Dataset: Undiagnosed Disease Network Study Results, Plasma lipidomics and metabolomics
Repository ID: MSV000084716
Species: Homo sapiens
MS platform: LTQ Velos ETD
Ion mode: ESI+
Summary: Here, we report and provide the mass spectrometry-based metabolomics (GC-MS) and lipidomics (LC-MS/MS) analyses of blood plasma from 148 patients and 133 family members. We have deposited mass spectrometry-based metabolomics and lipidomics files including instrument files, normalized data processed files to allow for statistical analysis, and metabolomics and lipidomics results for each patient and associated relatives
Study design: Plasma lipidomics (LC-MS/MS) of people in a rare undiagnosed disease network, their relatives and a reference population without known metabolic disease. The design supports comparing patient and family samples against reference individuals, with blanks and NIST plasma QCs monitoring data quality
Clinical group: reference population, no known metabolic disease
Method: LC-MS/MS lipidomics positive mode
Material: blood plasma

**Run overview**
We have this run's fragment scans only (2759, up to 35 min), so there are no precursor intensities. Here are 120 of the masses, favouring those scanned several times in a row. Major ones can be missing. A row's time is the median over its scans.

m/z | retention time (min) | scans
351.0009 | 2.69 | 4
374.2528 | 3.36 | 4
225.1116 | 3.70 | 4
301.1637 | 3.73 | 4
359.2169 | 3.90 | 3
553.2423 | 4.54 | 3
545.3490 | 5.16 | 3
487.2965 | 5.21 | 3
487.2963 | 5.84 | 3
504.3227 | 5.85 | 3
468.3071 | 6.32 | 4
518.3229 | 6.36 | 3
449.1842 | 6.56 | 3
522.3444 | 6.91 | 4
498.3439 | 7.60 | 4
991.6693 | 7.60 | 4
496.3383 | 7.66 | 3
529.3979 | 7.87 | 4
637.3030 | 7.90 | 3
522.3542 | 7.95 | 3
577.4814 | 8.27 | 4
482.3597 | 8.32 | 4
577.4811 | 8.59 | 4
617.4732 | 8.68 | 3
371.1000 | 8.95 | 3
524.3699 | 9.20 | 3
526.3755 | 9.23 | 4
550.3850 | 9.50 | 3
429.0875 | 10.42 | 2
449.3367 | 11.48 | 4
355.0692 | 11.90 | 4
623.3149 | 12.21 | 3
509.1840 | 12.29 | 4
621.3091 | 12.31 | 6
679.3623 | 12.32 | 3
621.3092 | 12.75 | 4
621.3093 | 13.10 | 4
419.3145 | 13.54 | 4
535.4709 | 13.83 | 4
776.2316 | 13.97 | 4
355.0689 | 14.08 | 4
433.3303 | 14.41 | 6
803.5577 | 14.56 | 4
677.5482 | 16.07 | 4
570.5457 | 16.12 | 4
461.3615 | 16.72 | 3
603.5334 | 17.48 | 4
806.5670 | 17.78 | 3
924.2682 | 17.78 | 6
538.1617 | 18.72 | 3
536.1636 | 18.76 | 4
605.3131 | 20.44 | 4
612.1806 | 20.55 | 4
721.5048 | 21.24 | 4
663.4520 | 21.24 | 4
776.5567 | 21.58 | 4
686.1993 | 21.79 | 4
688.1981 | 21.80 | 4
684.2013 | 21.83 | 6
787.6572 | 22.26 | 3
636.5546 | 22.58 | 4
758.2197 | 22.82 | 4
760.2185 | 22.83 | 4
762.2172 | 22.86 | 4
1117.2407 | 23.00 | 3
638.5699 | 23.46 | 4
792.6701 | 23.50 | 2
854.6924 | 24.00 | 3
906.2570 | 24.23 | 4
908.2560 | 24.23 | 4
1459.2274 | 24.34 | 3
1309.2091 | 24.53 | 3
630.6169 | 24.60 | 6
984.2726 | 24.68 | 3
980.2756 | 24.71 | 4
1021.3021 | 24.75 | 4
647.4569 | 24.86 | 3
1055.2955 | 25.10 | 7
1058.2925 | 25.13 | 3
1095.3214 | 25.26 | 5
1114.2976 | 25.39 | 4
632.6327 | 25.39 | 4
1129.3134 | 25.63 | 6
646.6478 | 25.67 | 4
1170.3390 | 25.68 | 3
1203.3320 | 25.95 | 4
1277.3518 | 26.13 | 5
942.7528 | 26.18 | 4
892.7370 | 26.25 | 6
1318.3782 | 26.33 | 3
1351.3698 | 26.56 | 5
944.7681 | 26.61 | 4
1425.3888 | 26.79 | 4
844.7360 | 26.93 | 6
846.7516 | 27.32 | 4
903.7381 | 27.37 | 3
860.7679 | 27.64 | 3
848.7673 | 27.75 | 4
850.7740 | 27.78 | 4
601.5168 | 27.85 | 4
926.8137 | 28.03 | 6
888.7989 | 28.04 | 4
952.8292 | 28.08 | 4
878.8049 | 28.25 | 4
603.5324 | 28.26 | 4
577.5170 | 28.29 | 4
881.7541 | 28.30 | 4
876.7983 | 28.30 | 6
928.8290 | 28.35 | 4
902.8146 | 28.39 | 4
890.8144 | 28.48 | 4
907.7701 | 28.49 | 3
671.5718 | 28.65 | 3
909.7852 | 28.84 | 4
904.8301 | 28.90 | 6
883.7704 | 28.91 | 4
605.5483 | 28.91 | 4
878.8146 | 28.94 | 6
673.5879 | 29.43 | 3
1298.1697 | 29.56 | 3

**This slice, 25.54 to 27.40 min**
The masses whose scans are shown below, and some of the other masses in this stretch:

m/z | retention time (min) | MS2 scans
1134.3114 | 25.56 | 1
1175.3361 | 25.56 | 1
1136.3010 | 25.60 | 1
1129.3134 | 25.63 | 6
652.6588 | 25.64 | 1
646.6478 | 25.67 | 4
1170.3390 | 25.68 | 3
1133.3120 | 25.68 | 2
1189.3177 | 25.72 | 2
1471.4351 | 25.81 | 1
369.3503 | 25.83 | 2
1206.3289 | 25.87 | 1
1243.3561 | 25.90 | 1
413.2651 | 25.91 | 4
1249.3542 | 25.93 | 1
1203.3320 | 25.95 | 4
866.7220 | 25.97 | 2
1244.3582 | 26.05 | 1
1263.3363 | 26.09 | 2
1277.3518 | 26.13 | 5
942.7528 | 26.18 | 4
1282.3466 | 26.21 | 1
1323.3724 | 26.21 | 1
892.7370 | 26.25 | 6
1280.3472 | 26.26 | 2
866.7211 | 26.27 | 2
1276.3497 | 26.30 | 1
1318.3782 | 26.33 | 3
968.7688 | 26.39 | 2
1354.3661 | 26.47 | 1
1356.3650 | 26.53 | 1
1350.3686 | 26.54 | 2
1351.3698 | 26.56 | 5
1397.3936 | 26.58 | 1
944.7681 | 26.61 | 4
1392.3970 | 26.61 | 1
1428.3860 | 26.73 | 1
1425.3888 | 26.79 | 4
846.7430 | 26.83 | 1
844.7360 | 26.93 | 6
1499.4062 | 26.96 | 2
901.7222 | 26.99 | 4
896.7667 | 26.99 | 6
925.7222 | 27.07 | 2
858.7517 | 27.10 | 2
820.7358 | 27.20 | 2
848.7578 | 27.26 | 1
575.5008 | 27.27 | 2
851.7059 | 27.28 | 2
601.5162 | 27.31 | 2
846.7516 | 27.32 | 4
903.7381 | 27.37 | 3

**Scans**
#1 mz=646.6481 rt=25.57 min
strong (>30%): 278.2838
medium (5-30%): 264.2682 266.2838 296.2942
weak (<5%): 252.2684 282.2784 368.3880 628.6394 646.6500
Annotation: Ion formula C43H84NO2+; adduct and structure open. Estimated probability 0.99. Likely class: Sphingolipids.
Peak formulas, by exact mass:
  m/z 646.6500 C43H84NO2+ precursor
  m/z 296.2942 C19H38NO+
  m/z 282.2784 C18H36NO+
  m/z 278.2838 C19H36N+
  m/z 266.2838 C18H36N+
  m/z 264.2682 C18H34N+

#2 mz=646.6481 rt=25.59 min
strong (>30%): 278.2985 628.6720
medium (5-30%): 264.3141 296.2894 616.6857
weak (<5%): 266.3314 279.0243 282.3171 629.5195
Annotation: Tentative composition C43H84NO2+. This scan alone may not settle the call. Some main peaks are unassigned, so the spectrum may be mixed.

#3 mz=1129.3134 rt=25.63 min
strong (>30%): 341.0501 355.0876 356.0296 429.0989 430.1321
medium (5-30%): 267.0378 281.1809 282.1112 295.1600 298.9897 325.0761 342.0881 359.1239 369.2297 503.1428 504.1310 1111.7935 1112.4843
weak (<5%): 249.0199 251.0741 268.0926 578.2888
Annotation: Reads as siloxane background ion. This scan alone may not settle the call. Estimated probability 0.93.

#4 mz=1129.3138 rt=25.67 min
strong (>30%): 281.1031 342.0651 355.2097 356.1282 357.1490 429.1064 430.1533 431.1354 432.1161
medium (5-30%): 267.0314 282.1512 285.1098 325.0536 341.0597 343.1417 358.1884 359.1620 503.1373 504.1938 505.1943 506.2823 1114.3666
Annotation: Reads as siloxane background ion. This scan alone may not settle the call. Estimated probability 0.93.

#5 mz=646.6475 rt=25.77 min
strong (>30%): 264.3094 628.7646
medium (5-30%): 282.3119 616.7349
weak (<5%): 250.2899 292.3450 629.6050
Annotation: Tentative composition C43H84NO2+. This scan alone may not settle the call. Some main peaks are unassigned, so the spectrum may be mixed.

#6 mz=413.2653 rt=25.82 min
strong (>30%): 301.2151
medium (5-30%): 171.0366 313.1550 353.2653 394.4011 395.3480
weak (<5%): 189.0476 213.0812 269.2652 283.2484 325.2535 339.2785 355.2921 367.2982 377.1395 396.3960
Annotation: Tentative composition C24H38NaO4+. Estimated probability 0.90.
Peak formulas, by exact mass:
  m/z 301.2151 C20H29O2+

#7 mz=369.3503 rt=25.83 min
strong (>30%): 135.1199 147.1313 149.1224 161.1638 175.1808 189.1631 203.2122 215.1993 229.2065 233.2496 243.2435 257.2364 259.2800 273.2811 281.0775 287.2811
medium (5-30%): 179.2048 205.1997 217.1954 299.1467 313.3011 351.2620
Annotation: Tentative composition C27H45+. This scan alone may not settle the call. Some main peaks are unassigned, so the spectrum may be mixed.

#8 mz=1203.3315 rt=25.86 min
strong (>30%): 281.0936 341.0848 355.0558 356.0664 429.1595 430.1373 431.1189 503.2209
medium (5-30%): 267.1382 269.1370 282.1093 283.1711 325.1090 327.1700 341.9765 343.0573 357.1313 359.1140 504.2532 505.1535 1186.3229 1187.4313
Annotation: Reads as siloxane background ion. This scan alone may not settle the call. Estimated probability 0.93.

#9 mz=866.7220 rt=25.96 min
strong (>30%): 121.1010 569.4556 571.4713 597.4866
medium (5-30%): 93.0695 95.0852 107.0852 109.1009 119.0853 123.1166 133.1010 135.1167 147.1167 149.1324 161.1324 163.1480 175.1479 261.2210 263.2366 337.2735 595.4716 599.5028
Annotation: [M+NH4]+ of TG 52:7, C55H92O6 (rule-based lipid annotation). Sum composition; the individual chains are not resolved.
Peak formulas, by exact mass:
  m/z 599.5028 C39H67O4+
  m/z 597.4866 C39H65O4+
  m/z 595.4716 C39H63O4+
  m/z 571.4713 C37H63O4+
  m/z 569.4556 C37H61O4+
  m/z 337.2735 C21H37O3+
  m/z 263.2366 C18H31O+
  m/z 261.2210 C18H29O+
  m/z 175.1479 C13H19+
  m/z 163.1480 C12H19+
  m/z 161.1324 C12H17+
  m/z 149.1324 C11H17+
  m/z 147.1167 C11H15+
  m/z 135.1167 C10H15+
  m/z 133.1010 C10H13+
  m/z 123.1166 C9H15+
  m/z 121.1010 C9H13+
  m/z 119.0853 C9H11+
  m/z 109.1009 C8H13+
  m/z 107.0852 C8H11+
  m/z 95.0852 C7H11+
  m/z 93.0695 C7H9+

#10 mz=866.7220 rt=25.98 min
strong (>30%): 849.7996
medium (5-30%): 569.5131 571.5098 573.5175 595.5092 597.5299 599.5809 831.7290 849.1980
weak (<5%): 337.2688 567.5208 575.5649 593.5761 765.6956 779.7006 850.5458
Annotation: Tentative composition C55H96NO6+. Some main peaks are unassigned, so the spectrum may be mixed.

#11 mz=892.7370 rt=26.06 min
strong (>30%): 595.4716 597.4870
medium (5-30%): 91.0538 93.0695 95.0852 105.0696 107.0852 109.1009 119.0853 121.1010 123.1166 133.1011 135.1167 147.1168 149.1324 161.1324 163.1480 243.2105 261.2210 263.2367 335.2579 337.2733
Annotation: Level 3: TG 54:8 | C57H94O6 | [M+NH4]+. Sum composition; the individual chains are not resolved.
Peak formulas, by exact mass:
  m/z 597.4870 C39H65O4+
  m/z 595.4716 C39H63O4+
  m/z 337.2733 C21H37O3+
  m/z 335.2579 C21H35O3+
  m/z 263.2367 C18H31O+
  m/z 261.2210 C18H29O+
  m/z 243.2105 C18H27+
  m/z 163.1480 C12H19+
  m/z 161.1324 C12H17+
  m/z 149.1324 C11H17+
  m/z 147.1168 C11H15+
  m/z 135.1167 C10H15+
  m/z 133.1011 C10H13+
  m/z 123.1166 C9H15+
  m/z 121.1010 C9H13+
  m/z 119.0853 C9H11+
  m/z 109.1009 C8H13+
  m/z 107.0852 C8H11+
  m/z 105.0696 C8H9+
  m/z 95.0852 C7H11+
  m/z 93.0695 C7H9+
  m/z 91.0538 C7H7+

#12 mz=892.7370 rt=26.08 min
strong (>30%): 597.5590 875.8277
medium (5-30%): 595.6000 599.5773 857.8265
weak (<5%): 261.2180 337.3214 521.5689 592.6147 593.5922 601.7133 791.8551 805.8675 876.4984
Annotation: Tentative composition C57H98NO6+. Some main peaks are unassigned, so the spectrum may be mixed.

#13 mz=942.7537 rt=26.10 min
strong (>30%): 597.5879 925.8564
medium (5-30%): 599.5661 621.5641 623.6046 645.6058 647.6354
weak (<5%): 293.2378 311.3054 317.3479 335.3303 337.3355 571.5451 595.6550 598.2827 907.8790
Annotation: Ion formula C61H100NO6+; adduct and structure open. This scan alone may not settle the call.

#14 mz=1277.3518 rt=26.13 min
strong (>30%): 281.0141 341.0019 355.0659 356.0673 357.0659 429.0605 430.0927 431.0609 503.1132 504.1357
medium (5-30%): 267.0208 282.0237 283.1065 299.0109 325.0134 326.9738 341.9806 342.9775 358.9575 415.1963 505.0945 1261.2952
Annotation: Reads as siloxane background ion. This scan alone may not settle the call. Estimated probability 0.93.

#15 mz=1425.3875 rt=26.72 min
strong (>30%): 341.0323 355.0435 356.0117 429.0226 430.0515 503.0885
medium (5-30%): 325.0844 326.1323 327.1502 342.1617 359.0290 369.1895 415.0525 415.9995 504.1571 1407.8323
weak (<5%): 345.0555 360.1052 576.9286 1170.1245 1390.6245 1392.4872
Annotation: Reads as siloxane background ion. This scan alone may not settle the call. Estimated probability 0.93.

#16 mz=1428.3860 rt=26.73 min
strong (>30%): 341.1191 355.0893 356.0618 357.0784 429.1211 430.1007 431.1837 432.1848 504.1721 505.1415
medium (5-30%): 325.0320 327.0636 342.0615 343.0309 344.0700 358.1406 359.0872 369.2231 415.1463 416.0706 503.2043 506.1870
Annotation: Reads as siloxane background ion. This scan alone may not settle the call. Estimated probability 0.93.

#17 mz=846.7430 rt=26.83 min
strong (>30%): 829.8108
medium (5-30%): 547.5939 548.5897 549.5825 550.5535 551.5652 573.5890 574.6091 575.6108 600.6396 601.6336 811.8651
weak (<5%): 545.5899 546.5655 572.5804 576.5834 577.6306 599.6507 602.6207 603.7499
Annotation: Tentative composition C53H98NO6+. The selected precursor is its M+2 isotope peak.

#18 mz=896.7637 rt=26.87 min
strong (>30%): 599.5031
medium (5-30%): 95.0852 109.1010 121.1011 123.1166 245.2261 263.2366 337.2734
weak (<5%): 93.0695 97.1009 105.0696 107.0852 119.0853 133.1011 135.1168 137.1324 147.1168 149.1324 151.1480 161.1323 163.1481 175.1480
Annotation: Lipid: TG 54:6 (C57H98O6, [M+NH4]+).
Peak formulas, by exact mass:
  m/z 599.5031 C39H67O4+
  m/z 337.2734 C21H37O3+
  m/z 263.2366 C18H31O+
  m/z 245.2261 C18H29+
  m/z 175.1480 C13H19+
  m/z 163.1481 C12H19+
  m/z 161.1323 C12H17+
  m/z 149.1324 C11H17+
  m/z 135.1168 C10H15+
  m/z 133.1011 C10H13+
  m/z 123.1166 C9H15+
  m/z 121.1011 C9H13+
  m/z 109.1010 C8H13+
  m/z 107.0852 C8H11+
  m/z 95.0852 C7H11+
  m/z 93.0695 C7H9+

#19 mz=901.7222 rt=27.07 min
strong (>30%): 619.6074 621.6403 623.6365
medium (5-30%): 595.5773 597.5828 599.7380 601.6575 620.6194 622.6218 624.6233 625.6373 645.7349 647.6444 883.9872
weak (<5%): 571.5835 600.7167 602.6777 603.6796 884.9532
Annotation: This mass peaks at the same time as that of scan 18, and the two masses fit one molecule, C57H98O6, as [M+NH4]+ there and [M+Na]+ here. So this ion is probably C57H98NaO6+.

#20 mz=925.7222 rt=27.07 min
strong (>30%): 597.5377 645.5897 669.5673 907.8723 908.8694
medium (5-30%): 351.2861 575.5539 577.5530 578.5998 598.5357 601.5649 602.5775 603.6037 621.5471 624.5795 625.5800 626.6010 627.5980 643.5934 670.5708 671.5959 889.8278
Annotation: Ion formula C59H98NaO6+; adduct and structure open. This scan alone may not settle the call.

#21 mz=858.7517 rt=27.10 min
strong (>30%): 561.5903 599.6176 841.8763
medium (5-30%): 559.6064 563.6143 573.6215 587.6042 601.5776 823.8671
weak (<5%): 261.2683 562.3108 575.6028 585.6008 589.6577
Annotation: Tentative composition C54H100NO6+.

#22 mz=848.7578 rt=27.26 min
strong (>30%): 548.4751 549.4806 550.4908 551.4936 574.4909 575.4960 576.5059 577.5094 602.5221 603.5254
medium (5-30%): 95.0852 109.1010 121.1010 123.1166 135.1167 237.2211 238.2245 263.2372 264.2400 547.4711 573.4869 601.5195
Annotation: Ion formula C53H100NO6+; adduct and structure open. The selected precursor is its M+2 isotope peak.

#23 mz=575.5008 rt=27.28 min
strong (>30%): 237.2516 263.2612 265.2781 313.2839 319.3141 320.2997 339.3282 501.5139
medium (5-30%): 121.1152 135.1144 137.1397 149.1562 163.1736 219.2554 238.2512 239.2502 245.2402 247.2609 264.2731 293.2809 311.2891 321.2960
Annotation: Ion formula C37H67O4+; adduct and structure open. This scan alone may not settle the call.

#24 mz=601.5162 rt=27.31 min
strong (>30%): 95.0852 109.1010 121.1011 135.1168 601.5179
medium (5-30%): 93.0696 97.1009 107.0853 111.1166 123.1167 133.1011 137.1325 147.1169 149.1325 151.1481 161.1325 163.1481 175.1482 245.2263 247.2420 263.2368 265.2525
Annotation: C39H69O4+; most likely C39H70O5 as [M+H-H2O]+. No structure assigned. Estimated probability 0.85.
Peak formulas, by exact mass:
  m/z 601.5179 C39H69O4+ precursor
  m/z 265.2525 C18H33O+
  m/z 263.2368 C18H31O+
  m/z 247.2420 C18H31+
  m/z 245.2263 C18H29+
  m/z 175.1482 C13H19+
  m/z 163.1481 C12H19+
  m/z 161.1325 C12H17+
  m/z 151.1481 C11H19+
  m/z 149.1325 C11H17+
  m/z 147.1169 C11H15+
  m/z 137.1325 C10H17+
  m/z 135.1168 C10H15+
  m/z 133.1011 C10H13+
  m/z 123.1167 C9H15+
  m/z 121.1011 C9H13+
  m/z 111.1166 C8H15+
  m/z 109.1010 C8H13+
  m/z 107.0853 C8H11+
  m/z 97.1009 C7H13+
  m/z 95.0852 C7H11+
  m/z 93.0696 C7H9+

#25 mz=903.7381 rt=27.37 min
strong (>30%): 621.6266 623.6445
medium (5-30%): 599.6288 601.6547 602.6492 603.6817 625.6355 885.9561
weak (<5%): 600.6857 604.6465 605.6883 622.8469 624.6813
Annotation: Ion formula C57H100NaO6+; adduct and structure open. This scan alone may not settle the call.

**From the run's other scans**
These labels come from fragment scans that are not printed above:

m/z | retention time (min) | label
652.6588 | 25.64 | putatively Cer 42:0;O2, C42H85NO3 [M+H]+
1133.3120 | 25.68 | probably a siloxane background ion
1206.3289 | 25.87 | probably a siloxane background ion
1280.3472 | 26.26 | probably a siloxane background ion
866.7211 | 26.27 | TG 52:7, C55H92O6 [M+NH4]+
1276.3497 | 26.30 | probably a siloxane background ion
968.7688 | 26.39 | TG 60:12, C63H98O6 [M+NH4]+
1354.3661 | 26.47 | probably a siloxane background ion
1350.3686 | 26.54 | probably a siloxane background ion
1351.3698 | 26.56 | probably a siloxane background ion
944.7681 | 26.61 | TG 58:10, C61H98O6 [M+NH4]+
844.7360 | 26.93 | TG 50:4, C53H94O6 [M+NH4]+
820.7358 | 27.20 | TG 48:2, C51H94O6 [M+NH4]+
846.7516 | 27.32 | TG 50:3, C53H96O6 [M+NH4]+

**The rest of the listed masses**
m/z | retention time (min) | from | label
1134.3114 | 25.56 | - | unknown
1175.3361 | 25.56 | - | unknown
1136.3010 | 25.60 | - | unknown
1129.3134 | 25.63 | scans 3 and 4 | probably a siloxane background ion
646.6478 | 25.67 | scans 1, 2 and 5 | C43H84NO2+
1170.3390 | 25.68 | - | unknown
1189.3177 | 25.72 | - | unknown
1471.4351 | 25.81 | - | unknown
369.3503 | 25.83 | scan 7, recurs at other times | tentatively C27H45+ (the spectrum may be mixed) (perhaps background, or a peak's tail)
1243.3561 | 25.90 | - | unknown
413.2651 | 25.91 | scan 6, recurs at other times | tentatively C24H38NaO4+ (perhaps background, or a peak's tail)
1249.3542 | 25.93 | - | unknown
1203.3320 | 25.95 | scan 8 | probably a siloxane background ion
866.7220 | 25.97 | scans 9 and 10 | TG 52:7, C55H92O6 [M+NH4]+
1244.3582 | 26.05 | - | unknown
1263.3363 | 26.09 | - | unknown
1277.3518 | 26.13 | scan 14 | probably a siloxane background ion
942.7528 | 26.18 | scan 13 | probably C61H100NO6+
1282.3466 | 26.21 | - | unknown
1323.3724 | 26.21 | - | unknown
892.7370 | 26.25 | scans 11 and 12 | TG 54:8, C57H94O6 [M+NH4]+
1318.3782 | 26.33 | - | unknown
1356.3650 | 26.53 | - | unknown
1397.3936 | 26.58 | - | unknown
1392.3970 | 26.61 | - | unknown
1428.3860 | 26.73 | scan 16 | probably a siloxane background ion
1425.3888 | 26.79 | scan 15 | probably a siloxane background ion
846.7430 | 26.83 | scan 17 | perhaps an isotope peak of C53H98NO6+
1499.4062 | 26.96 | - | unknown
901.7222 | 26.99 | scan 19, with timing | probably [M+Na]+ of the molecule that gives 896.7667 (TG 54:6)
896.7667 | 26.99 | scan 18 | TG 54:6, C57H98O6 [M+NH4]+
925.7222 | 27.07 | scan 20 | probably C59H98NaO6+
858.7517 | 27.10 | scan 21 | tentatively C54H100NO6+
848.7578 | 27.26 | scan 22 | perhaps an isotope peak of C53H100NO6+
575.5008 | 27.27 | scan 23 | probably C37H67O4+
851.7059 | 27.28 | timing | probably [M+Na]+ of the molecule that gives 846.7516 (TG 50:3)
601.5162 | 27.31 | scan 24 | probably C39H70O5 [M+H-H2O]+
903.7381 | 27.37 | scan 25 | probably C57H100NaO6+

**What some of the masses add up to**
- At 26.99 min, 2 masses probably come from one molecule, TG 54:6 (C57H98O6): 896.7667 [M+NH4]+ and 901.7222 [M+Na]+.
- At 27.32 min, 2 masses probably come from one molecule, TG 50:3 (C53H96O6): 846.7516 [M+NH4]+ and 851.7059 [M+Na]+.